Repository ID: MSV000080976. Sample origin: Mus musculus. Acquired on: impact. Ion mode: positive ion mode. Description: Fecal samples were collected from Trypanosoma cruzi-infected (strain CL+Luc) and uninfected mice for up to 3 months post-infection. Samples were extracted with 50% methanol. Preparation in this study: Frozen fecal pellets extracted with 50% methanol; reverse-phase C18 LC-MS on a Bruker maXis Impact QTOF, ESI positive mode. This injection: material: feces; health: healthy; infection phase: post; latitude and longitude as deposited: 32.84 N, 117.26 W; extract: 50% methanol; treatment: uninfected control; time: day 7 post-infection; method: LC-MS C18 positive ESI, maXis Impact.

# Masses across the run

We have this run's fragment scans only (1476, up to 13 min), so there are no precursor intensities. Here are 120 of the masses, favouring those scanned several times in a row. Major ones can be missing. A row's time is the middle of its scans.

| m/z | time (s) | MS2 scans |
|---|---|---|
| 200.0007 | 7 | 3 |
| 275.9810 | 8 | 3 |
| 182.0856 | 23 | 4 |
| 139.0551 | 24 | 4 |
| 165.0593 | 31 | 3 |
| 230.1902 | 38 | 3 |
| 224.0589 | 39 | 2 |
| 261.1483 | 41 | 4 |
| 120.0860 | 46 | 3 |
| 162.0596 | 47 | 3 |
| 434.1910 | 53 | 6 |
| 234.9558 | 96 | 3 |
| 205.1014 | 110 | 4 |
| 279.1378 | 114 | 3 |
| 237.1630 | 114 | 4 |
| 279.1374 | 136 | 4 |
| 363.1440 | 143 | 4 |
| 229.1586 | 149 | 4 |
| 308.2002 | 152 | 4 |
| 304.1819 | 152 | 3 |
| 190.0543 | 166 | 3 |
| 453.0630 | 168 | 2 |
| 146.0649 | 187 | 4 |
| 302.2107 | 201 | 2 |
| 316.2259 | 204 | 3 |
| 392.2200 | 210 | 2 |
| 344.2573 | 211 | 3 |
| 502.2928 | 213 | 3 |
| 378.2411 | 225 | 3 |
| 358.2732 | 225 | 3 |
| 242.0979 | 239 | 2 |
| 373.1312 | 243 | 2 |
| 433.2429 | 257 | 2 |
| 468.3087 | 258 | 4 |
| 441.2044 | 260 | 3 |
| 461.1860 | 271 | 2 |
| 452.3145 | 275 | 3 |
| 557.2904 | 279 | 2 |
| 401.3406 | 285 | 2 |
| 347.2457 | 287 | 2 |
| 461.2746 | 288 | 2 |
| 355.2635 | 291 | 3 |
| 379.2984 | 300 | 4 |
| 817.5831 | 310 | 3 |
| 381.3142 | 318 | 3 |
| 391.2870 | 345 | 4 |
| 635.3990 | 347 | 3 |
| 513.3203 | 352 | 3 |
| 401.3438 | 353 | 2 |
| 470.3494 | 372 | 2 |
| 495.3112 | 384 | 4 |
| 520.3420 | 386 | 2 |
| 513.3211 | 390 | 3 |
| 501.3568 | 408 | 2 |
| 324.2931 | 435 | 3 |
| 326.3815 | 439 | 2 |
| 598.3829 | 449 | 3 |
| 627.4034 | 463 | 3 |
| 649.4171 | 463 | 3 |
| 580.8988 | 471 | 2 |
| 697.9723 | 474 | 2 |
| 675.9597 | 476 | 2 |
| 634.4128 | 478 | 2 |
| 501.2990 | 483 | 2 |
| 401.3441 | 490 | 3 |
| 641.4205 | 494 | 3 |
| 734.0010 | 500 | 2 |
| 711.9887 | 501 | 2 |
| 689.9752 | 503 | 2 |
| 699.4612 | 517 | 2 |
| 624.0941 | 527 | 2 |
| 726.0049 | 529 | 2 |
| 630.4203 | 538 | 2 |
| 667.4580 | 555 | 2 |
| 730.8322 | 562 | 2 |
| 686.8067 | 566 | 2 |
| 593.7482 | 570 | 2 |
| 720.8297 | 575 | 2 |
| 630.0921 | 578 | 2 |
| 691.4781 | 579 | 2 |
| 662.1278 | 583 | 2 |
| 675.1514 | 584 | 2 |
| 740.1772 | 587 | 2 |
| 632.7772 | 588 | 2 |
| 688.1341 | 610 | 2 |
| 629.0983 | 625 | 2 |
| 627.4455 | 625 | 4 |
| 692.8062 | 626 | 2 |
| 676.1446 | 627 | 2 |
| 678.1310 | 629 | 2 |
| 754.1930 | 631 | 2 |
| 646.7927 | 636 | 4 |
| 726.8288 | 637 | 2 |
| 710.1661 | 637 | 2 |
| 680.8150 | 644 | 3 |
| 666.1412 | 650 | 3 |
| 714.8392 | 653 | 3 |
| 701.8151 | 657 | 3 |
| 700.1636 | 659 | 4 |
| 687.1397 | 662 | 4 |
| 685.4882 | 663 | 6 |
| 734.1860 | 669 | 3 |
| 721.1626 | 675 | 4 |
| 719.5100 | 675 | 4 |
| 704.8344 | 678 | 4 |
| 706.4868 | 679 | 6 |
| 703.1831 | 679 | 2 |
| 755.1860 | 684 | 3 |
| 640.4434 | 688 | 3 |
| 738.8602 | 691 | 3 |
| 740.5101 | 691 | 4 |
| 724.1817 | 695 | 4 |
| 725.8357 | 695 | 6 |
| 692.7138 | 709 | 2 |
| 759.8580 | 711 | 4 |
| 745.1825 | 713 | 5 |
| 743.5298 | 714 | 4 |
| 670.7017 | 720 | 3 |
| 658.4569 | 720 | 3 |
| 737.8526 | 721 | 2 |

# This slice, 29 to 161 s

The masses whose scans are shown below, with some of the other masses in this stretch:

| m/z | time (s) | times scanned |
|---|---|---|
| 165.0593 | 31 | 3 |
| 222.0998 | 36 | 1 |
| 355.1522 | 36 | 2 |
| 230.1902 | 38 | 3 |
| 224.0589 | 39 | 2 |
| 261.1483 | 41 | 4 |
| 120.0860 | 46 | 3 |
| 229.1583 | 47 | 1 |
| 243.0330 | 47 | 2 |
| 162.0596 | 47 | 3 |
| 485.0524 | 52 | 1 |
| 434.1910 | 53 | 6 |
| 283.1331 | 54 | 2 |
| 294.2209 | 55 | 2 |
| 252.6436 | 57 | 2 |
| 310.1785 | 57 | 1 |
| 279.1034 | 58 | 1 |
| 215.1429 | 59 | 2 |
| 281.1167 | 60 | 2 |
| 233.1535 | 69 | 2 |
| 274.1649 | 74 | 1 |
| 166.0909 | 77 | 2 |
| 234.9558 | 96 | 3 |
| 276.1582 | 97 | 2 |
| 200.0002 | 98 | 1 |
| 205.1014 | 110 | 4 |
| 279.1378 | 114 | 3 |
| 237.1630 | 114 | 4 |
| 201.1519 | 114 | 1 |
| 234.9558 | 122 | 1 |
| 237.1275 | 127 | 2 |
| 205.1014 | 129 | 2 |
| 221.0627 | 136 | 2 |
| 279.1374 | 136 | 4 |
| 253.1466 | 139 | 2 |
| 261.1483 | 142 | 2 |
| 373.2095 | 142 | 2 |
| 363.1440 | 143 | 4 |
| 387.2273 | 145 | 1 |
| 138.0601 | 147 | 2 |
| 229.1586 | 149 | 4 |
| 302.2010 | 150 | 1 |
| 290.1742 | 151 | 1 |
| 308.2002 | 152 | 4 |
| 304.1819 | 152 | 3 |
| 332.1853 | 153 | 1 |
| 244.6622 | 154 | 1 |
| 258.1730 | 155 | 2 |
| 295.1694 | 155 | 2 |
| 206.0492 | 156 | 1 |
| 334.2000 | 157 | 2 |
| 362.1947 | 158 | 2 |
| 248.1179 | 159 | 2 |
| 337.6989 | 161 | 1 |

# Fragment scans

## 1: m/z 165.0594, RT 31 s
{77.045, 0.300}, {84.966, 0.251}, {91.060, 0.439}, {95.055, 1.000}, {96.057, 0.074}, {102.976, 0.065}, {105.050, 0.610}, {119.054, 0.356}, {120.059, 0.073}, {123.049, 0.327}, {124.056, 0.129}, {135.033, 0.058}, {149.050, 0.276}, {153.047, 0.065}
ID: Mass differences fit C2H2O to 123.049, CH2O2 to 119.054. No confident formula. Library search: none.

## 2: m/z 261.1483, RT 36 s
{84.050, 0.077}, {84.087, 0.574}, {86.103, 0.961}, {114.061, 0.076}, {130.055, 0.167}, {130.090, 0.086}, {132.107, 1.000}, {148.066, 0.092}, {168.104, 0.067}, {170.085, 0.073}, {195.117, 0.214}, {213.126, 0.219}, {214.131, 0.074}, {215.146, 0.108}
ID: Best ion formula, uncertain: C11H21N2O5+. This scan alone may not settle the call. Some main peaks are unassigned, so the spectrum may be mixed.

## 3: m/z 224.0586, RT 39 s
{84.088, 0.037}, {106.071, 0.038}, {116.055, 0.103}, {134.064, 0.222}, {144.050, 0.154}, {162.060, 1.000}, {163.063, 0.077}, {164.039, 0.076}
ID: Best ion formula, uncertain: C10H10NO5+. This scan alone may not settle the call. Some main peaks are unassigned, so the spectrum may be mixed.

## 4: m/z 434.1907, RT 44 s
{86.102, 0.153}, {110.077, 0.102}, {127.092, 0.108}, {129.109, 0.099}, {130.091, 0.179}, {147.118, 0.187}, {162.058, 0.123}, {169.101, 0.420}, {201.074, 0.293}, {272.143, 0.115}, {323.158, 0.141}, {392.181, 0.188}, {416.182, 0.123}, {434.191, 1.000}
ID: Ion C17H32N5O4S2+, likely [M+H]+ of C17H31N5O4S2; structure open. This scan alone may not settle the call. Estimated probability 0.79.
Annotated peaks:
m/z 147.118 C11H15+
m/z 169.101 C13H13+
m/z 201.074 C13H13S+
m/z 392.181 C15H30N5O3S2+ (C2H2O lost)
m/z 416.182 C17H30N5O3S2+ (H2O lost)
m/z 434.191 C17H32N5O4S2+ precursor

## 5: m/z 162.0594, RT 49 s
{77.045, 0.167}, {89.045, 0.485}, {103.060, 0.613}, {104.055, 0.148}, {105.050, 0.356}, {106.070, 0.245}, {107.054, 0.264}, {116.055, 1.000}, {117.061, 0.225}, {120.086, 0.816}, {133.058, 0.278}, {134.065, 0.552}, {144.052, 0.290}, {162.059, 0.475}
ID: Ion C6H12NO2S+, likely [M+H]+ of C6H11NO2S; structure open. This scan alone may not settle the call. Estimated probability 0.73.
Annotated peaks:
m/z 103.060 C5H11S+ (CHNO2 lost)
m/z 104.055 C4H10NS+ (C2H2O2 lost)
m/z 106.070 C4H12NS+ (C2O2 lost)
m/z 107.054 C4H11OS+ (C2HNO lost)
m/z 116.055 C5H10NS+ (CH2O2 lost)
m/z 134.065 C5H12NOS+ (CO lost)
m/z 162.059 C6H12NO2S+ precursor

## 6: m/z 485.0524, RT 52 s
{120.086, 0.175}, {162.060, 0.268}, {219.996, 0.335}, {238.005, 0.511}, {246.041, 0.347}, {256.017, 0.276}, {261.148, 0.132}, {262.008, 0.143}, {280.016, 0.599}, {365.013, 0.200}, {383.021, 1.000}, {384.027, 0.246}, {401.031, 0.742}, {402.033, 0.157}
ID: Tentative formulas, best first: C18H17N2O12S+ 0.08. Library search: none.

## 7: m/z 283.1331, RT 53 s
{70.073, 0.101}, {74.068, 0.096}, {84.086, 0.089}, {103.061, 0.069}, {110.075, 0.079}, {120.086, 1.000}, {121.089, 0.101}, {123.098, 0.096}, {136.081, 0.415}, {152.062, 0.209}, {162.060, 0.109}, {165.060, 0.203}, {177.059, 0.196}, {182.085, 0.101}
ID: Best ion formula, uncertain: C13H19N2O5+.

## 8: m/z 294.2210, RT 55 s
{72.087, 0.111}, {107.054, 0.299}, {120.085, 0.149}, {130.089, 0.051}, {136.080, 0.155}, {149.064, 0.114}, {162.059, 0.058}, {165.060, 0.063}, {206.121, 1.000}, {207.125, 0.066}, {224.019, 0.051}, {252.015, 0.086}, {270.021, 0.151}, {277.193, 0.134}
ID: Best ion formula, uncertain: C16H28N3O2+. This scan alone may not settle the call. Some main peaks are unassigned, so the spectrum may be mixed.

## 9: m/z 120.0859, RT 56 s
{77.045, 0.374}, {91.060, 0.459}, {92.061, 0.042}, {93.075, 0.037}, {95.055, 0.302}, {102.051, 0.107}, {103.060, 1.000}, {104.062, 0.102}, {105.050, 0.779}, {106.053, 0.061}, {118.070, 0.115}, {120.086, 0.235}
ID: Best ion formula, uncertain: C5H14NS+. This spectrum alone may not be enough to confirm it. Some main peaks are unassigned, so the spectrum may be mixed.

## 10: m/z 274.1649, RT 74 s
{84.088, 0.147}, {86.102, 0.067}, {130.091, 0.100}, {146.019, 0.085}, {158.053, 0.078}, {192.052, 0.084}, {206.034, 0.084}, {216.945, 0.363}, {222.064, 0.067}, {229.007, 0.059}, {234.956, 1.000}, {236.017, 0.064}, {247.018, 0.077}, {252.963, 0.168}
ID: Reads as inorganic or metal-containing ion. This scan alone may not settle the call. Estimated probability 0.65.

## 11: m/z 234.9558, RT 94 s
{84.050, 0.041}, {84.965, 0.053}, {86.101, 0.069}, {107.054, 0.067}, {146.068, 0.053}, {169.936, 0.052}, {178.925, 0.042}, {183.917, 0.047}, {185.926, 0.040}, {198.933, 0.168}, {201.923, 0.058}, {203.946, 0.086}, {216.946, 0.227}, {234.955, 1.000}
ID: Reads as inorganic or metal-containing ion. This scan alone may not settle the call. Estimated probability 0.78.

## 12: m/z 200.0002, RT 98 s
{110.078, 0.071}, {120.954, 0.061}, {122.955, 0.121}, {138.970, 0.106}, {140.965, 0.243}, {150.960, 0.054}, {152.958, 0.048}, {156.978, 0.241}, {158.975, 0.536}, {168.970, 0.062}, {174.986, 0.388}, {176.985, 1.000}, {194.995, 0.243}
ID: Reads as inorganic or metal-containing ion. Estimated probability 0.80.

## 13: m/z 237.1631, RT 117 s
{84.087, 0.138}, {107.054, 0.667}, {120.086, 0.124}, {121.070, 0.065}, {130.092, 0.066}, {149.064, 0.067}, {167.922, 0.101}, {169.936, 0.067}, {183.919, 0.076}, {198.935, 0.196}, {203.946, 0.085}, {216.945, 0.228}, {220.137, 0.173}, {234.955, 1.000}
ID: Best ion formula, uncertain: C13H21N2O2+. This spectrum alone may not be enough to confirm it. Some main peaks are unassigned, so the spectrum may be mixed.

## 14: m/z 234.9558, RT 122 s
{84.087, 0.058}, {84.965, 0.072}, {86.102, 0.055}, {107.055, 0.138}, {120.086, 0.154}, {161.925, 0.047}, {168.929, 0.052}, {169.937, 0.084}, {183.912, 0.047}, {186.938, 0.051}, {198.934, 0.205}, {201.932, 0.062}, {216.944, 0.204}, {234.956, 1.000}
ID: Reads as inorganic or metal-containing ion. This scan alone may not settle the call. Estimated probability 0.76.

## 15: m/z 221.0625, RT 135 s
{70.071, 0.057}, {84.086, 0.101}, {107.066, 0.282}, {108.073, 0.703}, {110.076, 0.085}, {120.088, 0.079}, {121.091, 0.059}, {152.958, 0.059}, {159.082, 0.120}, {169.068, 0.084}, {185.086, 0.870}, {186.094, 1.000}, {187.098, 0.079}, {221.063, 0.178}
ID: Best ion formula, uncertain: C9H15Cl2N2+. This scan alone may not settle the call. Estimated probability 0.67.
Annotated peaks:
m/z 185.086 C9H14ClN2+ (HCl lost)
m/z 221.063 C9H15Cl2N2+ precursor

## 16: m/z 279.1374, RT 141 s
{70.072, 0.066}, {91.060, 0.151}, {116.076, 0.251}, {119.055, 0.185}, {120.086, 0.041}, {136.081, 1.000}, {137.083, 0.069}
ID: Best ion formula, uncertain: C14H19N2O4+. This scan alone may not settle the call. Some main peaks are unassigned, so the spectrum may be mixed.

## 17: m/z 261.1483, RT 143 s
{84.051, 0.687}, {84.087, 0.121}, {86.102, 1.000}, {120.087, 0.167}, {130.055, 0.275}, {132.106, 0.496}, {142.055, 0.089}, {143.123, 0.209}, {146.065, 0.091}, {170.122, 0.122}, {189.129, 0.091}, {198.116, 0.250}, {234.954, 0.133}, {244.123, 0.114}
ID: Mass differences fit NH3 to 244.123, C5H7NO3 to 132.106. No confident formula. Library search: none.

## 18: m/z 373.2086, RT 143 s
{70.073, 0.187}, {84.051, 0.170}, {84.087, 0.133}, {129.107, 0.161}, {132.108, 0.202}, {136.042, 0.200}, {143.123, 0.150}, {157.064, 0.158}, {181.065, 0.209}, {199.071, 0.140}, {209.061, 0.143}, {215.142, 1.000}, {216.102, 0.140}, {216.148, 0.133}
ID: No confident formula. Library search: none.

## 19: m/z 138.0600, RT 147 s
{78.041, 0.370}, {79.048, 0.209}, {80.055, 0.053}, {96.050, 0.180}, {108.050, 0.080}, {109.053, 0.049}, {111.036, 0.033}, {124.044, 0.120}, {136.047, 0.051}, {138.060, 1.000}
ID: Mass differences fit CH2O to 108.050, C2H2O to 96.050. No confident formula. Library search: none.

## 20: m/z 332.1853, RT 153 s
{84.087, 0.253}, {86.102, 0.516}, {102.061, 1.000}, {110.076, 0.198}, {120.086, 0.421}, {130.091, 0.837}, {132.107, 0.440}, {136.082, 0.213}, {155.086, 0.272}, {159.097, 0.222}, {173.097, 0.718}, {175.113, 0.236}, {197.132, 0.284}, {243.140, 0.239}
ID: Ion C14H26N3O6+, likely [M+H]+ of C14H25N3O6; structure open. Some main peaks are unassigned, so the spectrum may be mixed.

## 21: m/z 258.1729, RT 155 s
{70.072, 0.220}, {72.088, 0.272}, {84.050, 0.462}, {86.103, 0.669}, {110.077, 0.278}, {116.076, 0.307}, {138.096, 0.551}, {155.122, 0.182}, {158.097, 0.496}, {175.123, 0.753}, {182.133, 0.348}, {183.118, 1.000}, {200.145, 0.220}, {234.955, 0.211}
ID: No confident formula. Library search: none.

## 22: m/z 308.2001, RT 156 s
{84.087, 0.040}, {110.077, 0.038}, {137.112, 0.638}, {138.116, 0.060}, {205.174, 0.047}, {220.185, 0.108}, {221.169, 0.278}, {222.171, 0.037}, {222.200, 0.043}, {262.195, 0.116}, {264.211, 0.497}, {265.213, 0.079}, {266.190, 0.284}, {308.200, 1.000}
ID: Best ion formula, uncertain: C16H26N3O3+. This scan alone may not settle the call.

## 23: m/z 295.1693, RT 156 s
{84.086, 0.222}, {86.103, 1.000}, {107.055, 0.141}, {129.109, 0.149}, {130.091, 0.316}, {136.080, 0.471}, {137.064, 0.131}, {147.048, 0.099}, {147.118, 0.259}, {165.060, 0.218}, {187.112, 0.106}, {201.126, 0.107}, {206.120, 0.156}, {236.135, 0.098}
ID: Best ion formula, uncertain: C15H23N2O4+. This scan alone may not settle the call. Some main peaks are unassigned, so the spectrum may be mixed.

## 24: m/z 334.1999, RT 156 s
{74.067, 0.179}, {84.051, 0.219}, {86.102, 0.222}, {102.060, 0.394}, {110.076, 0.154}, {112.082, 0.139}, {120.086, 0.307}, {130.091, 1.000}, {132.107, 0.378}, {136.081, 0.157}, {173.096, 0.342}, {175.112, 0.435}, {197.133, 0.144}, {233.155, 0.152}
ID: Tentative formulas, best first: C16H33NO2PS+ 0.11. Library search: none.

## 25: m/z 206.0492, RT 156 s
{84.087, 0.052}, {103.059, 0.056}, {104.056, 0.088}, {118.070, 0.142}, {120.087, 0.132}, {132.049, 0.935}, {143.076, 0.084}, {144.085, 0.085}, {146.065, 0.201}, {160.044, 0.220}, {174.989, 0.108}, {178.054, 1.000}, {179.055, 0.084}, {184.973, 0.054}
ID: Ion C7H12NO4S+, likely [M+H]+ of C7H11NO4S; structure open. This scan alone may not settle the call. Estimated probability 0.75.
Annotated peaks:
m/z 103.059 C5H11S+
m/z 118.070 C5H12NS+ (C2O4 lost)
m/z 132.049 C5H10NOS+ (C2H2O3 lost)
m/z 160.044 C6H10NO2S+ (CH2O2 lost)
m/z 178.054 C6H12NO3S+ (CO lost)

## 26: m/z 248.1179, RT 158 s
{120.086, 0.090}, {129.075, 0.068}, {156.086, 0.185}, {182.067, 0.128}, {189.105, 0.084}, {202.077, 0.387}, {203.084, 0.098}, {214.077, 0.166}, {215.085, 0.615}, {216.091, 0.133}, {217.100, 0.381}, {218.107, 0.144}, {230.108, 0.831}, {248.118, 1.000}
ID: Mass differences fit H2O to 230.108, CH2O to 218.107, C2H6O to 202.077. No confident formula. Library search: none.

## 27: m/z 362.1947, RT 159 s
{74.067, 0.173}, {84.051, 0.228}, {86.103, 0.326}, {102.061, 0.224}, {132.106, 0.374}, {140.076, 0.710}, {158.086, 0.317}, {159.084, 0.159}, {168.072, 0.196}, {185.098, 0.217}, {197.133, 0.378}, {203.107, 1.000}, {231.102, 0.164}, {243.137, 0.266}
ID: Ion C15H28N3O7+, likely [M+H]+ of C15H27N3O7; structure open. Some main peaks are unassigned, so the spectrum may be mixed.

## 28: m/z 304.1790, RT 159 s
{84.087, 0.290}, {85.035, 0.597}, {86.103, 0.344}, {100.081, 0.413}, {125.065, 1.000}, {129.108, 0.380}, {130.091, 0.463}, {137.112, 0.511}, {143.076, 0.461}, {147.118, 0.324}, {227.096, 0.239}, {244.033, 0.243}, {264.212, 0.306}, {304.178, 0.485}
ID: Composition C14H26NO6+; not identified further. Some main peaks are unassigned, so the spectrum may be mixed.

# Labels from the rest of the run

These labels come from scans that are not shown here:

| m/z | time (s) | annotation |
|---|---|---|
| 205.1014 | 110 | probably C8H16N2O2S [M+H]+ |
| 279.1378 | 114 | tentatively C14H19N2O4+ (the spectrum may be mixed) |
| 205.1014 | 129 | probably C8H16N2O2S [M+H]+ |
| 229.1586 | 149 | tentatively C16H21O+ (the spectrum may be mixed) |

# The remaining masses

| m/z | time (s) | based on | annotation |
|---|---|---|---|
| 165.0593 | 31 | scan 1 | no label |
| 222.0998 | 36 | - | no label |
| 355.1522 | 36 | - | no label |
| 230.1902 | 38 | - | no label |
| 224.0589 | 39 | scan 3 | tentatively C10H10NO5+ (the spectrum may be mixed) |
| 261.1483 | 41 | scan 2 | tentatively C11H21N2O5+ (the spectrum may be mixed) |
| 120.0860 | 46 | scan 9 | tentatively C5H14NS+ (the spectrum may be mixed) |
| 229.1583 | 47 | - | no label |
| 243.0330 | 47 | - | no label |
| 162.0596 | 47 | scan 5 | probably C6H11NO2S [M+H]+ |
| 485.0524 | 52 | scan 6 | no label |
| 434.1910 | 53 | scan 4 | probably C17H31N5O4S2 [M+H]+ |
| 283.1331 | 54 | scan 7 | tentatively C13H19N2O5+ |
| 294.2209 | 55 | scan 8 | tentatively C16H28N3O2+ (the spectrum may be mixed) |
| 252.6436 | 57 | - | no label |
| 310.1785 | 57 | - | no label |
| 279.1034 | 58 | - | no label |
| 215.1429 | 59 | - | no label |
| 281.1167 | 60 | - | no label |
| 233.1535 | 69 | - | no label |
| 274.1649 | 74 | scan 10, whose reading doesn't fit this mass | no label |
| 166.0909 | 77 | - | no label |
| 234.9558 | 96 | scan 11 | probably an inorganic or metal-containing ion |
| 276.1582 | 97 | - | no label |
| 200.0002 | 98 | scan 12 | probably an inorganic or metal-containing ion |
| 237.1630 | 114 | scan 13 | tentatively C13H21N2O2+ (the spectrum may be mixed) |
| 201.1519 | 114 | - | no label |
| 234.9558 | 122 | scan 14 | probably an inorganic or metal-containing ion |
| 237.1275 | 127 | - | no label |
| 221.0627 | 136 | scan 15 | tentatively C9H15Cl2N2+ |
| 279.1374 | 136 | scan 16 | tentatively C14H19N2O4+ (the spectrum may be mixed) |
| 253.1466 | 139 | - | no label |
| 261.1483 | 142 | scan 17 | no label |
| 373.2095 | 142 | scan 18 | no label |
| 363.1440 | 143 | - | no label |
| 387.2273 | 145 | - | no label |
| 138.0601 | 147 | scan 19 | no label |
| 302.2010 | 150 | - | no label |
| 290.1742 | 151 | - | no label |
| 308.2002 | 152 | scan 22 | tentatively C16H26N3O3+ |
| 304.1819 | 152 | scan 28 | probably C14H26NO6+ (the spectrum may be mixed) |
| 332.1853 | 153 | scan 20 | probably C14H25N3O6 [M+H]+ (the spectrum may be mixed) |
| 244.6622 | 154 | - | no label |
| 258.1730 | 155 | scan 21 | no label |
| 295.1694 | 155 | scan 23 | tentatively C15H23N2O4+ (the spectrum may be mixed) |
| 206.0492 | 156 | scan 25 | probably C7H11NO4S [M+H]+ |
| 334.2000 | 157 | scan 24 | no label |
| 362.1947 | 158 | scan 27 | probably C15H27N3O7 [M+H]+ (the spectrum may be mixed) |
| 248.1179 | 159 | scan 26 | no label |
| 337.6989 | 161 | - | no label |